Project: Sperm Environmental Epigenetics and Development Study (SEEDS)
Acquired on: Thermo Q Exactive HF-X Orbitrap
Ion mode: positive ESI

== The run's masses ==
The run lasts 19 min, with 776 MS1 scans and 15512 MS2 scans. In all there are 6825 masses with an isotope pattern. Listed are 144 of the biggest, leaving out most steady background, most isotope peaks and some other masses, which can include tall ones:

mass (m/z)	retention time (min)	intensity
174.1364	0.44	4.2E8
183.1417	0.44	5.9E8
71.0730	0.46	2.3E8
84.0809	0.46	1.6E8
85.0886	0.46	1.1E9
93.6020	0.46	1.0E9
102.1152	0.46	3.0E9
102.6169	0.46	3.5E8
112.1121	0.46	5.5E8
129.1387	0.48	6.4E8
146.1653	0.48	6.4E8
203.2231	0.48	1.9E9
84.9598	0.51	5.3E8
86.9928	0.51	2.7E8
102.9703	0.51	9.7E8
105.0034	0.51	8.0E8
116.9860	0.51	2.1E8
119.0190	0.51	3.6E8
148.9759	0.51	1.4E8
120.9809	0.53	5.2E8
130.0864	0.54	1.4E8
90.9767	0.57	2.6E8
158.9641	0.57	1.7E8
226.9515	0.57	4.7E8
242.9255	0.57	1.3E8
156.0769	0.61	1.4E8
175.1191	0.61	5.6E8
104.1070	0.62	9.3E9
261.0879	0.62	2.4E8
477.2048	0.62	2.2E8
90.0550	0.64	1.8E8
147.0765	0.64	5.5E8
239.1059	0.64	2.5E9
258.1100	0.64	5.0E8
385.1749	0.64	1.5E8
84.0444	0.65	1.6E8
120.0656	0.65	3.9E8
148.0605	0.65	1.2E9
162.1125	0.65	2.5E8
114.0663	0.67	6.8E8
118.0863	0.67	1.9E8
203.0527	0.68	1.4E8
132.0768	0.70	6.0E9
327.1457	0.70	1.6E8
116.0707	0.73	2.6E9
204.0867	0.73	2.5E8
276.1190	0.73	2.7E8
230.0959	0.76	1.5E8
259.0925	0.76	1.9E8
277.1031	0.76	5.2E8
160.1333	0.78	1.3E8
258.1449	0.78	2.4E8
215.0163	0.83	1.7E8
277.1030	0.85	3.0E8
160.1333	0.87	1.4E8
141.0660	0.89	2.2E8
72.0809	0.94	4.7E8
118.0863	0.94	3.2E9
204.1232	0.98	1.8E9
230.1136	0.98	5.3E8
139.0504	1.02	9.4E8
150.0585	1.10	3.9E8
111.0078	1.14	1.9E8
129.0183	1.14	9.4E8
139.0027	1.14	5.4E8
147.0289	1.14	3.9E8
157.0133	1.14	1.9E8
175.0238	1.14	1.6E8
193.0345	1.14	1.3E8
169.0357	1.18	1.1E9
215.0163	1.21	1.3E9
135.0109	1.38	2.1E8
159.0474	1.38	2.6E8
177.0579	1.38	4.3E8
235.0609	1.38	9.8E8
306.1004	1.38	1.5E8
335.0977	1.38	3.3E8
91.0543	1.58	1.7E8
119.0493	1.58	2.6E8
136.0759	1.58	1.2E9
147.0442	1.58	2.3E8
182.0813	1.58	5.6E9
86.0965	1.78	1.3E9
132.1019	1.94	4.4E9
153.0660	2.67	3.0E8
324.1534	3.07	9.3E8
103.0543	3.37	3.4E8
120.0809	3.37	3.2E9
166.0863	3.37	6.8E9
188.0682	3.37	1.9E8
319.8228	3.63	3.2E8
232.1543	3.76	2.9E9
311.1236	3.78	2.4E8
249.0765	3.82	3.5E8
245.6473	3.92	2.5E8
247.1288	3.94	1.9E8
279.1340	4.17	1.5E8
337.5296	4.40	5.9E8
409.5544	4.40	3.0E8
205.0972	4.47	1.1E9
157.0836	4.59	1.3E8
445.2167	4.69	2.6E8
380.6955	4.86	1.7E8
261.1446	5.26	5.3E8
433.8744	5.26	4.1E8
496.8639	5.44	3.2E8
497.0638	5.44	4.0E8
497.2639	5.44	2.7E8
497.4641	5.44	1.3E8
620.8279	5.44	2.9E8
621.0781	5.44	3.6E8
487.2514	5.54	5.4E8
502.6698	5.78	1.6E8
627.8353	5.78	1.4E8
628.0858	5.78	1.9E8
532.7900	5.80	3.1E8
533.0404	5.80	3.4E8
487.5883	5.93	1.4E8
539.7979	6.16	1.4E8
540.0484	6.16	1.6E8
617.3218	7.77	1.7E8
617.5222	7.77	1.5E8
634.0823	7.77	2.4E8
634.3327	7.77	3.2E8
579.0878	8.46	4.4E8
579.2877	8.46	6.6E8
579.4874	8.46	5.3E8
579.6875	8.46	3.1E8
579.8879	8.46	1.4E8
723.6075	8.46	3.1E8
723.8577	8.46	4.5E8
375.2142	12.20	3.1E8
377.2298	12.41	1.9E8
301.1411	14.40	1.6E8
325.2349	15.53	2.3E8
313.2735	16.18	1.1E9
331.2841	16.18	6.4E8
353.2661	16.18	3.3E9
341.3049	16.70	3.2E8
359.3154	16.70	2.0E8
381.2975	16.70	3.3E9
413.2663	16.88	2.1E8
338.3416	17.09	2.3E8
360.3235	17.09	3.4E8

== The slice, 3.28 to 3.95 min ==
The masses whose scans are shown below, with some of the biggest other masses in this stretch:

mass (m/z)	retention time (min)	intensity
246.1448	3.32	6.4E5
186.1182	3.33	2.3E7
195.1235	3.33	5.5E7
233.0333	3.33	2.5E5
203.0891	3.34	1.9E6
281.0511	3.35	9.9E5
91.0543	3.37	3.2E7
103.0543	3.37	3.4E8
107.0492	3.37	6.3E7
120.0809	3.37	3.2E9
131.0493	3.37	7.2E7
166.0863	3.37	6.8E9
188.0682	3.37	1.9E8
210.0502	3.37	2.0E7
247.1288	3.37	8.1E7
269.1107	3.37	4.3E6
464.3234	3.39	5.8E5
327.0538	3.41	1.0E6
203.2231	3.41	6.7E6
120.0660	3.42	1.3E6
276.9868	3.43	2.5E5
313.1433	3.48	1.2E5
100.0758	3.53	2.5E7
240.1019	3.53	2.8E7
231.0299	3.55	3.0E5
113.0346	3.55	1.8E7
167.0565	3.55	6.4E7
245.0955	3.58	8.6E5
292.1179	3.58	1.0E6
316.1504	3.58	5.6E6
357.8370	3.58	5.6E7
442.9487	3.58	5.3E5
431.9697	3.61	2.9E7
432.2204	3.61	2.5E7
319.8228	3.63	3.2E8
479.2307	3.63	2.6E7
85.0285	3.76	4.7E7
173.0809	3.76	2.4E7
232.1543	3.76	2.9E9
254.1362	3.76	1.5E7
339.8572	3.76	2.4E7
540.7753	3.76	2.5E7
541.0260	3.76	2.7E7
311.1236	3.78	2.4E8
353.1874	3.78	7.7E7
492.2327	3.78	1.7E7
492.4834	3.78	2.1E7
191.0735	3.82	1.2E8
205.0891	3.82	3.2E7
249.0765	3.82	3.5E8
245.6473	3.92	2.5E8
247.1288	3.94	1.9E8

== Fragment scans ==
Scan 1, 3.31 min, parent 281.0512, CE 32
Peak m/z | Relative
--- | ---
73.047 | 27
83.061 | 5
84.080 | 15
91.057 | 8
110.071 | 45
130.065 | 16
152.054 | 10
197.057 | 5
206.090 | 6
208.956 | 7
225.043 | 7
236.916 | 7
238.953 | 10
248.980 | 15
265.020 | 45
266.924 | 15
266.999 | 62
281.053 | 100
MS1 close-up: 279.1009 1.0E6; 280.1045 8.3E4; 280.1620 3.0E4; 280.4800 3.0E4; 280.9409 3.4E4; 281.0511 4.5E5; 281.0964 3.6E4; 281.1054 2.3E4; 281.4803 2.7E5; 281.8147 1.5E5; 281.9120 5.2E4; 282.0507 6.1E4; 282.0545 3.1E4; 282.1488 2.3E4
Likely siloxane background ion. A better scan would help confirm this.

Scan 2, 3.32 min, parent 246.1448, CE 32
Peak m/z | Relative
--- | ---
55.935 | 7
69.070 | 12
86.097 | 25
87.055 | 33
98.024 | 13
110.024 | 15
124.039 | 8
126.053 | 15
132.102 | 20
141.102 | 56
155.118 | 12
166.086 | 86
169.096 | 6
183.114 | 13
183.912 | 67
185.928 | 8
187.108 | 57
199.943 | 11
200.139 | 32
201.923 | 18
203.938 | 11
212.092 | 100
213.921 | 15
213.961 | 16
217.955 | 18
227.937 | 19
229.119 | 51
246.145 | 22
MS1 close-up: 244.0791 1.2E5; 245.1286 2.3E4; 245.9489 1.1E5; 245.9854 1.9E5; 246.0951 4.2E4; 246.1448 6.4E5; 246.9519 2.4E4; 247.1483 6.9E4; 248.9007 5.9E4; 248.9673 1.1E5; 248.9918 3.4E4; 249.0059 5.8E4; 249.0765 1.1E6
C10H20N3O4+; most likely C10H19N3O4 as [M+H]+. No structure assigned.
Possible structures for C10H19N3O4 [M+H]+ (probability):
- Asparaginyl-Isoleucine, CCC(C)C(NC(=O)C(N)CC(N)=O)C(=O)O, p=0.18
- Asn-Leu, CC(C)CC(NC(=O)C(N)CC(N)=O)C(=O)O, p=0.04
- not listed, p=0.78
Assigned peaks:
- m/z 69.070 C5H9+
- m/z 86.097 C5H12N+
- m/z 87.055 C3H7N2O+
- m/z 98.024 C4H4NO2+
- m/z 110.024 C5H4NO2+
- m/z 124.039 C6H6NO2+
- m/z 132.102 C6H14NO2+
- m/z 141.102 C7H13N2O+
- m/z 155.118 C8H15N2O+ (loss of C2H5NO3)
- m/z 166.086 C9H12NO2+
- m/z 169.096 C8H13N2O2+ (loss of C2H7NO2)
- m/z 187.108 C8H15N2O3+ (loss of C2H5NO)
- m/z 200.139 C9H18N3O2+ (loss of CH2O2)
- m/z 229.119 C10H17N2O4+ (loss of NH3)
- m/z 246.145 C10H20N3O4+ (precursor)

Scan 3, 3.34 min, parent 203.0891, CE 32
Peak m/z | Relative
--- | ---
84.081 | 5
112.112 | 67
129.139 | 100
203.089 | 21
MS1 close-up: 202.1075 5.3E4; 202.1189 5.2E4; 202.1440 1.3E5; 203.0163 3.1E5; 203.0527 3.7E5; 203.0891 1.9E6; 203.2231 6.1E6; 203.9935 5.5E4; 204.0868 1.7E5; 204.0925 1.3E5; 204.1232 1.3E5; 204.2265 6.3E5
Fragments with one fitting formula: 84.081 C5H10N+. No formula scored well. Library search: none. The spectrum may be mixed.

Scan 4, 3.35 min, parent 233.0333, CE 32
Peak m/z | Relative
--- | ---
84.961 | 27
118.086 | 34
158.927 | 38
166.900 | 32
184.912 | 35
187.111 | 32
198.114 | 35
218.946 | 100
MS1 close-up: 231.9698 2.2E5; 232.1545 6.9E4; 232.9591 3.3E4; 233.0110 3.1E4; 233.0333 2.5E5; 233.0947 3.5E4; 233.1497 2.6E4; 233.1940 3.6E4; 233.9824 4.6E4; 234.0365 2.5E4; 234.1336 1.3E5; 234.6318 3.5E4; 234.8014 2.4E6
Likely inorganic or metal-containing ion.

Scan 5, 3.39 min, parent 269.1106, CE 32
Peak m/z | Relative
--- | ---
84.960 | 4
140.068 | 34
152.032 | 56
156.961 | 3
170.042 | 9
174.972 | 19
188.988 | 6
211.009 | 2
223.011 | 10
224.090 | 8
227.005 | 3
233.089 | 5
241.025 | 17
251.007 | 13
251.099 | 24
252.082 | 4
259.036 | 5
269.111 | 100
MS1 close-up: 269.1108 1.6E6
Tentatively gamma-glutamylvaline, CC(C)C(NC(=O)CCC(N)C(=O)O)C(=O)O (C10H18N2O5, [M+Na]+). Class: Carboxylic acids and derivatives. Another ion of the same compound would help confirm this.
Assigned peaks:
- m/z 140.068 C5H11NNaO2+
- m/z 152.032 C5H7NNaO3+
- m/z 170.042 C5H9NNaO4+ (loss of C5H9NO)
- m/z 224.090 C9H15NNaO4+ (loss of CH3NO)
- m/z 269.111 C10H18N2NaO5+ (precursor)

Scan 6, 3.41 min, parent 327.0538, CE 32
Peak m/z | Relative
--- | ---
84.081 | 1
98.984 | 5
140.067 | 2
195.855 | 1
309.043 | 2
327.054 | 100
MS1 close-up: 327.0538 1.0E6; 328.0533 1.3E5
Neutral losses: H2O to 309.043. Fragments with one fitting formula: 84.081 C5H10N+. Commonly read as 84.081 (lysine or pipecolate immonium), though other structures fit. No formula scored well. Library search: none.

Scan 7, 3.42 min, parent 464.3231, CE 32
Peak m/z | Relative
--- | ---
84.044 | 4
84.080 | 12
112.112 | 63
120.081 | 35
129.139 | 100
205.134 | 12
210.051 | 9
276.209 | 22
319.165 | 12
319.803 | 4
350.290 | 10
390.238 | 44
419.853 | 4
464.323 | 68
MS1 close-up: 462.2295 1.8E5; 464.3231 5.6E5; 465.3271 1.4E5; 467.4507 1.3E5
Fragments with one fitting formula: 129.139 C7H17N2+, 120.081 C8H10N+, 112.112 C7H14N+, 84.080 C5H10N+. Commonly read as 120.081 (phenylalanine immonium), though other structures fit. No formula scored well. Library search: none.

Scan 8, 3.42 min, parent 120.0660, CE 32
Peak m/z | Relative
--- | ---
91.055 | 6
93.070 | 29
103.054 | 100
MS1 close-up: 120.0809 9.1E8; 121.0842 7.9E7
Tentative composition C4H10NO3+. This spectrum alone may not be enough to confirm it. The spectrum may be mixed.

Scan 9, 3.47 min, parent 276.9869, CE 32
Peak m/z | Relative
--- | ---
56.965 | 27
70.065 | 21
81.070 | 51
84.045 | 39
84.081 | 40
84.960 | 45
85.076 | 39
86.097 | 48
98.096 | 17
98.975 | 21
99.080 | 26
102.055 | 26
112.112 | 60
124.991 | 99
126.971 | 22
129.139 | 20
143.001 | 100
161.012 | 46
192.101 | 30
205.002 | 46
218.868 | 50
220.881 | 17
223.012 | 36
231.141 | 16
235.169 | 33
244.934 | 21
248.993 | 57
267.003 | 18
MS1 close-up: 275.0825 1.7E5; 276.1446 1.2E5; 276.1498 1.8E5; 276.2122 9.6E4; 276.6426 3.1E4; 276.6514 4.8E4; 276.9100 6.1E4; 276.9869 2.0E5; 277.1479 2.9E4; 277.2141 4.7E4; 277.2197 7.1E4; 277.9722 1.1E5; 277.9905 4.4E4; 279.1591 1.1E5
Neutral losses: CO to 248.993. Fragments with one fitting formula: 70.065 C4H8N+. Commonly read as 70.065 (proline immonium), though other structures fit. No formula scored well. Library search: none. The spectrum may be mixed.

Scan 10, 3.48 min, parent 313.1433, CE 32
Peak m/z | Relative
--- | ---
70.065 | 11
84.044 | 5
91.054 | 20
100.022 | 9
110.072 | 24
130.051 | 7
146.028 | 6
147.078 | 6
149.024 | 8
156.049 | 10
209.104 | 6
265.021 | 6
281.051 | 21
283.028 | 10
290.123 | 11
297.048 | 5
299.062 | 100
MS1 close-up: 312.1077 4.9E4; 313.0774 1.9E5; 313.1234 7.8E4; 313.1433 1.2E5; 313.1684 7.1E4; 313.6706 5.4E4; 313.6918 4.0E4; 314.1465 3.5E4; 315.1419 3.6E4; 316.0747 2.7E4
Fragments with one fitting formula: 110.072 C5H8N3+, 91.054 C7H7+, 84.044 C4H6NO+, 70.065 C4H8N+. Commonly read as 110.072 (histidine immonium), 91.054 (benzyl or tropylium), though other structures fit. No formula scored well. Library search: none. The spectrum may be mixed.

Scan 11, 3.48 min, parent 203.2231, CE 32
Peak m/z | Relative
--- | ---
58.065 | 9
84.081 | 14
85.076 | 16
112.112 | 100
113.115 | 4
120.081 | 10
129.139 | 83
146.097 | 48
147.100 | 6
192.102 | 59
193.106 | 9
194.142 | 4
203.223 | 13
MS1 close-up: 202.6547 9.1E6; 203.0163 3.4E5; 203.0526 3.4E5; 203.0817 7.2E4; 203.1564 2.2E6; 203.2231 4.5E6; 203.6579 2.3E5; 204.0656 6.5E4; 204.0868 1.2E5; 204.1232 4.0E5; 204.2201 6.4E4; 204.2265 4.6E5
Tentative composition C10H27N4+. This spectrum alone may not be enough to confirm it. Much of the strong signal is not assigned to this ion. The spectrum may be mixed.

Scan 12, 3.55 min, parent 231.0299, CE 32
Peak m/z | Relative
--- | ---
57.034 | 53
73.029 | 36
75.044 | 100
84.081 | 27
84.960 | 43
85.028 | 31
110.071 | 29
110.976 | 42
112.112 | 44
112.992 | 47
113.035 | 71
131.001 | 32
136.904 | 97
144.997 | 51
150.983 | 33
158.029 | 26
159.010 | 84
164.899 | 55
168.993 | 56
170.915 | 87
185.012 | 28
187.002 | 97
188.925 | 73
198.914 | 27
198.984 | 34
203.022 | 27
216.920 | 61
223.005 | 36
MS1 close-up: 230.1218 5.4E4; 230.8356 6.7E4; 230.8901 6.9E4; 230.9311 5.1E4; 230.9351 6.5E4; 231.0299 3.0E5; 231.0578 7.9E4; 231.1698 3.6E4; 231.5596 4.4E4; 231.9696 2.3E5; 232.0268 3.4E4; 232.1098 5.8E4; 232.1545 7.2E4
Fragments with one fitting formula: 113.035 C4H5N2O2+, 75.044 C3H7O2+, 73.029 C3H5O2+. No formula scored well. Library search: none. The spectrum may be mixed.

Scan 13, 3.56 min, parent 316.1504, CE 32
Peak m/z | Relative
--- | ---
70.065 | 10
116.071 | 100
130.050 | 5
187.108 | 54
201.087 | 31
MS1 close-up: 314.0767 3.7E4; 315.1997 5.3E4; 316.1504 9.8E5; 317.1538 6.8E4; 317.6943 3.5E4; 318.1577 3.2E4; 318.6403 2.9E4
C13H22N3O6+; most likely C13H21N3O6 as [M+H]+. No structure assigned. Class: Carboxylic acids and derivatives.
Possible structures for C13H21N3O6 [M+H]+ (probability):
- CC(NC(=O)CCC(N)C(=O)O)C(=O)N1CCCC1C(=O)O (in silico), p=0.21
- Glu-Ala-Pro, CC(NC(=O)C(N)CCC(=O)O)C(=O)N1CCCC1C(=O)O, p=0.06
- not listed, p=0.73
Assigned peaks:
- m/z 70.065 C4H8N+
- m/z 116.071 C5H10NO2+
- m/z 130.050 C5H8NO3+
- m/z 187.108 C8H15N2O3+
- m/z 201.087 C8H13N2O4+

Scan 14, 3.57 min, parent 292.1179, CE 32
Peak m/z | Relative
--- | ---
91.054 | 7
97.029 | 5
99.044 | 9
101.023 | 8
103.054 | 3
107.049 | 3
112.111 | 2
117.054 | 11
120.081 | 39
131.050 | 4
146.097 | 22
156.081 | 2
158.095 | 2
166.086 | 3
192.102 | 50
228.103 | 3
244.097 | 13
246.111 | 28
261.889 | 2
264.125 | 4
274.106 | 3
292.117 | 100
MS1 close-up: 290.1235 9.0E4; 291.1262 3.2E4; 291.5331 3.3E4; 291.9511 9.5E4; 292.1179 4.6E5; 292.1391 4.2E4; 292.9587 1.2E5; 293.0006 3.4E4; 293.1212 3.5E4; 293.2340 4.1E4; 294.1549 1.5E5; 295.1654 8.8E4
The ion is C15H18NO5+.
Assigned peaks:
- m/z 91.054 C7H7+
- m/z 97.029 C5H5O2+
- m/z 99.044 C5H7O2+
- m/z 101.023 C4H5O3+
- m/z 103.054 C8H7+
- m/z 107.049 C7H7O+
- m/z 112.111 C7H14N+
- m/z 117.054 C5H9O3+
- m/z 120.081 C8H10N+
- m/z 131.050 C9H7O+
- m/z 146.097 C10H12N+
- m/z 156.081 C11H10N+
- m/z 166.086 C9H12NO2+
- m/z 192.102 C11H14NO2+
- m/z 228.103 C14H14NO2+ (loss of CH2O2 + H2O)
- m/z 244.097 C14H14NO3+ (loss of CH4O2)
- m/z 292.117 C15H18NO5+ (precursor)

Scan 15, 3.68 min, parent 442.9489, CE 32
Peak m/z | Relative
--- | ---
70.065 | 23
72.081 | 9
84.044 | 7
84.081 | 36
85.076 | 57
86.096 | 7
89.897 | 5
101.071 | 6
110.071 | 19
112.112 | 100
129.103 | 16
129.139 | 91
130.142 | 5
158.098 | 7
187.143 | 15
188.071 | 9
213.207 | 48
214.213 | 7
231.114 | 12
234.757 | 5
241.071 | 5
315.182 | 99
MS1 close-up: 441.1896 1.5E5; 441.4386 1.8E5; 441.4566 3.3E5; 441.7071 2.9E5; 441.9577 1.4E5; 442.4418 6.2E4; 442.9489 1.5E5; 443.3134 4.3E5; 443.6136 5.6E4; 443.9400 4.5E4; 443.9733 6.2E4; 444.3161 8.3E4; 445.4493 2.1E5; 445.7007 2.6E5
Fragments with one fitting formula: 129.139 C7H17N2+, 129.103 C6H13N2O+, 112.112 C7H14N+, 110.071 C5H8N3+, 101.071 C4H9N2O+, 86.096 C5H12N+, 85.076 C4H9N2+, 84.081 C5H10N+, 84.044 C4H6NO+, 72.081 C4H10N+, 70.065 C4H8N+. Commonly read as 110.071 (histidine immonium), 84.081 (lysine or pipecolate immonium), 70.065 (proline immonium), though other structures fit. No formula scored well. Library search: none. The spectrum may be mixed.

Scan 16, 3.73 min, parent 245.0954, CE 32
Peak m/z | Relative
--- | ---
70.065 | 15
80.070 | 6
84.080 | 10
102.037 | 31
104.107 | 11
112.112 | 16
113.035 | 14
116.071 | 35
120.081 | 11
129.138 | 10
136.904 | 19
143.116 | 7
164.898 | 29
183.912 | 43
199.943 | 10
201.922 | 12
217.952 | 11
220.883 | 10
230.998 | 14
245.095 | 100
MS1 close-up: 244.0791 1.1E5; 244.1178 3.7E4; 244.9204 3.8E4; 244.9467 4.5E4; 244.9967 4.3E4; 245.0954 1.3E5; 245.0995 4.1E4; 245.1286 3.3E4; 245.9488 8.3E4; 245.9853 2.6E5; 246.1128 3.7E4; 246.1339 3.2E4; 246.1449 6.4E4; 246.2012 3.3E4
Tentative composition C10H17N2O3S+. A better scan would help confirm this. The spectrum may be mixed.

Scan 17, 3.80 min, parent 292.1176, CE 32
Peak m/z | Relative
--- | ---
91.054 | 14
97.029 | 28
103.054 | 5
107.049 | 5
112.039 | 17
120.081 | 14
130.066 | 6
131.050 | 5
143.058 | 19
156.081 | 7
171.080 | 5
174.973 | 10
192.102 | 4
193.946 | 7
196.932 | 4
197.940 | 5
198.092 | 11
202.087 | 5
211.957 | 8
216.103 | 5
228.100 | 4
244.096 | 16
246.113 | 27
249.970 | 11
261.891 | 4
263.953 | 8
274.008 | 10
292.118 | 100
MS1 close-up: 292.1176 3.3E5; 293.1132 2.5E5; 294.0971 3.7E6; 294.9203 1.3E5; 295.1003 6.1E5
Tentative composition C15H18NO5+.
Assigned peaks:
- m/z 91.054 C7H7+
- m/z 97.029 C5H5O2+
- m/z 103.054 C8H7+
- m/z 107.049 C7H7O+
- m/z 112.039 C5H6NO2+
- m/z 120.081 C8H10N+
- m/z 130.066 C9H8N+
- m/z 131.050 C9H7O+
- m/z 156.081 C11H10N+
- m/z 171.080 C12H11O+
- m/z 192.102 C11H14NO2+
- m/z 198.092 C13H12NO+ (loss of C2H6O4)
- m/z 202.087 C12H12NO2+ (loss of C3H6O3)
- m/z 228.100 C11H16O5+•
- m/z 246.113 C14H16NO3+ (loss of CH2O2)
- m/z 292.118 C15H18NO5+ (precursor)

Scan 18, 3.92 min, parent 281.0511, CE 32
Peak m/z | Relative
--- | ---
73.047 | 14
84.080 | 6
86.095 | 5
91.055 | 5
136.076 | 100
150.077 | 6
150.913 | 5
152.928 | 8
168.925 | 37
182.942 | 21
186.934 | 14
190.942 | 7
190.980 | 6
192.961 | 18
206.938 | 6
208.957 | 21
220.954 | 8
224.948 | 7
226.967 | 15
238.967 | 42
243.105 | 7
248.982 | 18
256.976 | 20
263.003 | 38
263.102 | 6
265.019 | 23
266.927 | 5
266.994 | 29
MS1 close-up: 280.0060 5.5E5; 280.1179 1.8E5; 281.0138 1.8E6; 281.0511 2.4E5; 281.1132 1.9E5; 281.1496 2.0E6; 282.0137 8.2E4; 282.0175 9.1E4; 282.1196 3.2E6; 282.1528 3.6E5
Likely inorganic or metal-containing ion. The spectrum may be mixed.

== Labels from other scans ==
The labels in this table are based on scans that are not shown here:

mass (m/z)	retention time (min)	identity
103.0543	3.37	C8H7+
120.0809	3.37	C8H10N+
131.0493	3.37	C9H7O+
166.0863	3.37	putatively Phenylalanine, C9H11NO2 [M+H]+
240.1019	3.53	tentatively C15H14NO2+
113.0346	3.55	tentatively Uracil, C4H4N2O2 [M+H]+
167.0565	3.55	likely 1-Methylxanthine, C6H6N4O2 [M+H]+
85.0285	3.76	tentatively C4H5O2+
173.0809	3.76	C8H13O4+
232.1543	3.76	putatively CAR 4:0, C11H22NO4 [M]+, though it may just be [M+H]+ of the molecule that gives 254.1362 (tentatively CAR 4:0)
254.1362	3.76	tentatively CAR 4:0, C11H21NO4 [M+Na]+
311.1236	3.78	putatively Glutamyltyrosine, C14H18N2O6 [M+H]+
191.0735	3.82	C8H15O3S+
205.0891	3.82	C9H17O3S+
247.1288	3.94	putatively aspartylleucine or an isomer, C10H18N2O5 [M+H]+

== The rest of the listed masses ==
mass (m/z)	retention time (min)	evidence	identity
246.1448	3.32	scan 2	probably C10H19N3O4 [M+H]+
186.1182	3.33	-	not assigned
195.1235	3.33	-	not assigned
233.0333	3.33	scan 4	probably an inorganic or metal-containing ion
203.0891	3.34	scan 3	not assigned
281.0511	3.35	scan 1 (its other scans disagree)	probably a siloxane background ion
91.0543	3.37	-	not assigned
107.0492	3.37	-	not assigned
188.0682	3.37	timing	probably [M+Na]+ of the molecule that gives 166.0863 (putatively Phenylalanine)
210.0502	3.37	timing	probably [M+2Na-H]+ of the molecule that gives 166.0863 (putatively Phenylalanine)
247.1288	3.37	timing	probably [M+H]+ of the molecule that gives 269.1107 (tentatively gamma-glutamylvaline)
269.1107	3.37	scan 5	tentatively gamma-glutamylvaline, C10H18N2O5 [M+Na]+
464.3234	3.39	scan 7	not assigned
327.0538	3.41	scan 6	not assigned
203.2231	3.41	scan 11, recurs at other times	tentatively C10H27N4+ (the spectrum may be mixed) (perhaps background, or a peak's tail)
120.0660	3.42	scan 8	tentatively C4H10NO3+ (the spectrum may be mixed)
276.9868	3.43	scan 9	not assigned
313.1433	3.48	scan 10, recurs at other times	not assigned (perhaps background, or a peak's tail)
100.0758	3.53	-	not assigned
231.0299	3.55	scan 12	not assigned
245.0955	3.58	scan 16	tentatively C10H17N2O3S+ (the spectrum may be mixed)
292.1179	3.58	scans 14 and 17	C15H18NO5+
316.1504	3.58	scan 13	probably C13H21N3O6 [M+H]+
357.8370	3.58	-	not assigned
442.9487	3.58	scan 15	not assigned
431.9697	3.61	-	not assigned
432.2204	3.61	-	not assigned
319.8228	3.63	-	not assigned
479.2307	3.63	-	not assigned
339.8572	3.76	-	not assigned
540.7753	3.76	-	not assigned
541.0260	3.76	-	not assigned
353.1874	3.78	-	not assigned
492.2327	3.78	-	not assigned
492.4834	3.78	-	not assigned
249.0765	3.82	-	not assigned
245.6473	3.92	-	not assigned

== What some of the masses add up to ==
- At 3.37 min, 3 masses probably come from one molecule, putatively Phenylalanine (C9H11NO2): 166.0863 [M+H]+, 188.0682 [M+Na]+ and 210.0502 [M+2Na-H]+.
- At 3.37 min, 2 masses probably come from one molecule, tentatively gamma-glutamylvaline (C10H18N2O5): 269.1107 [M+Na]+ and 247.1288 [M+H]+.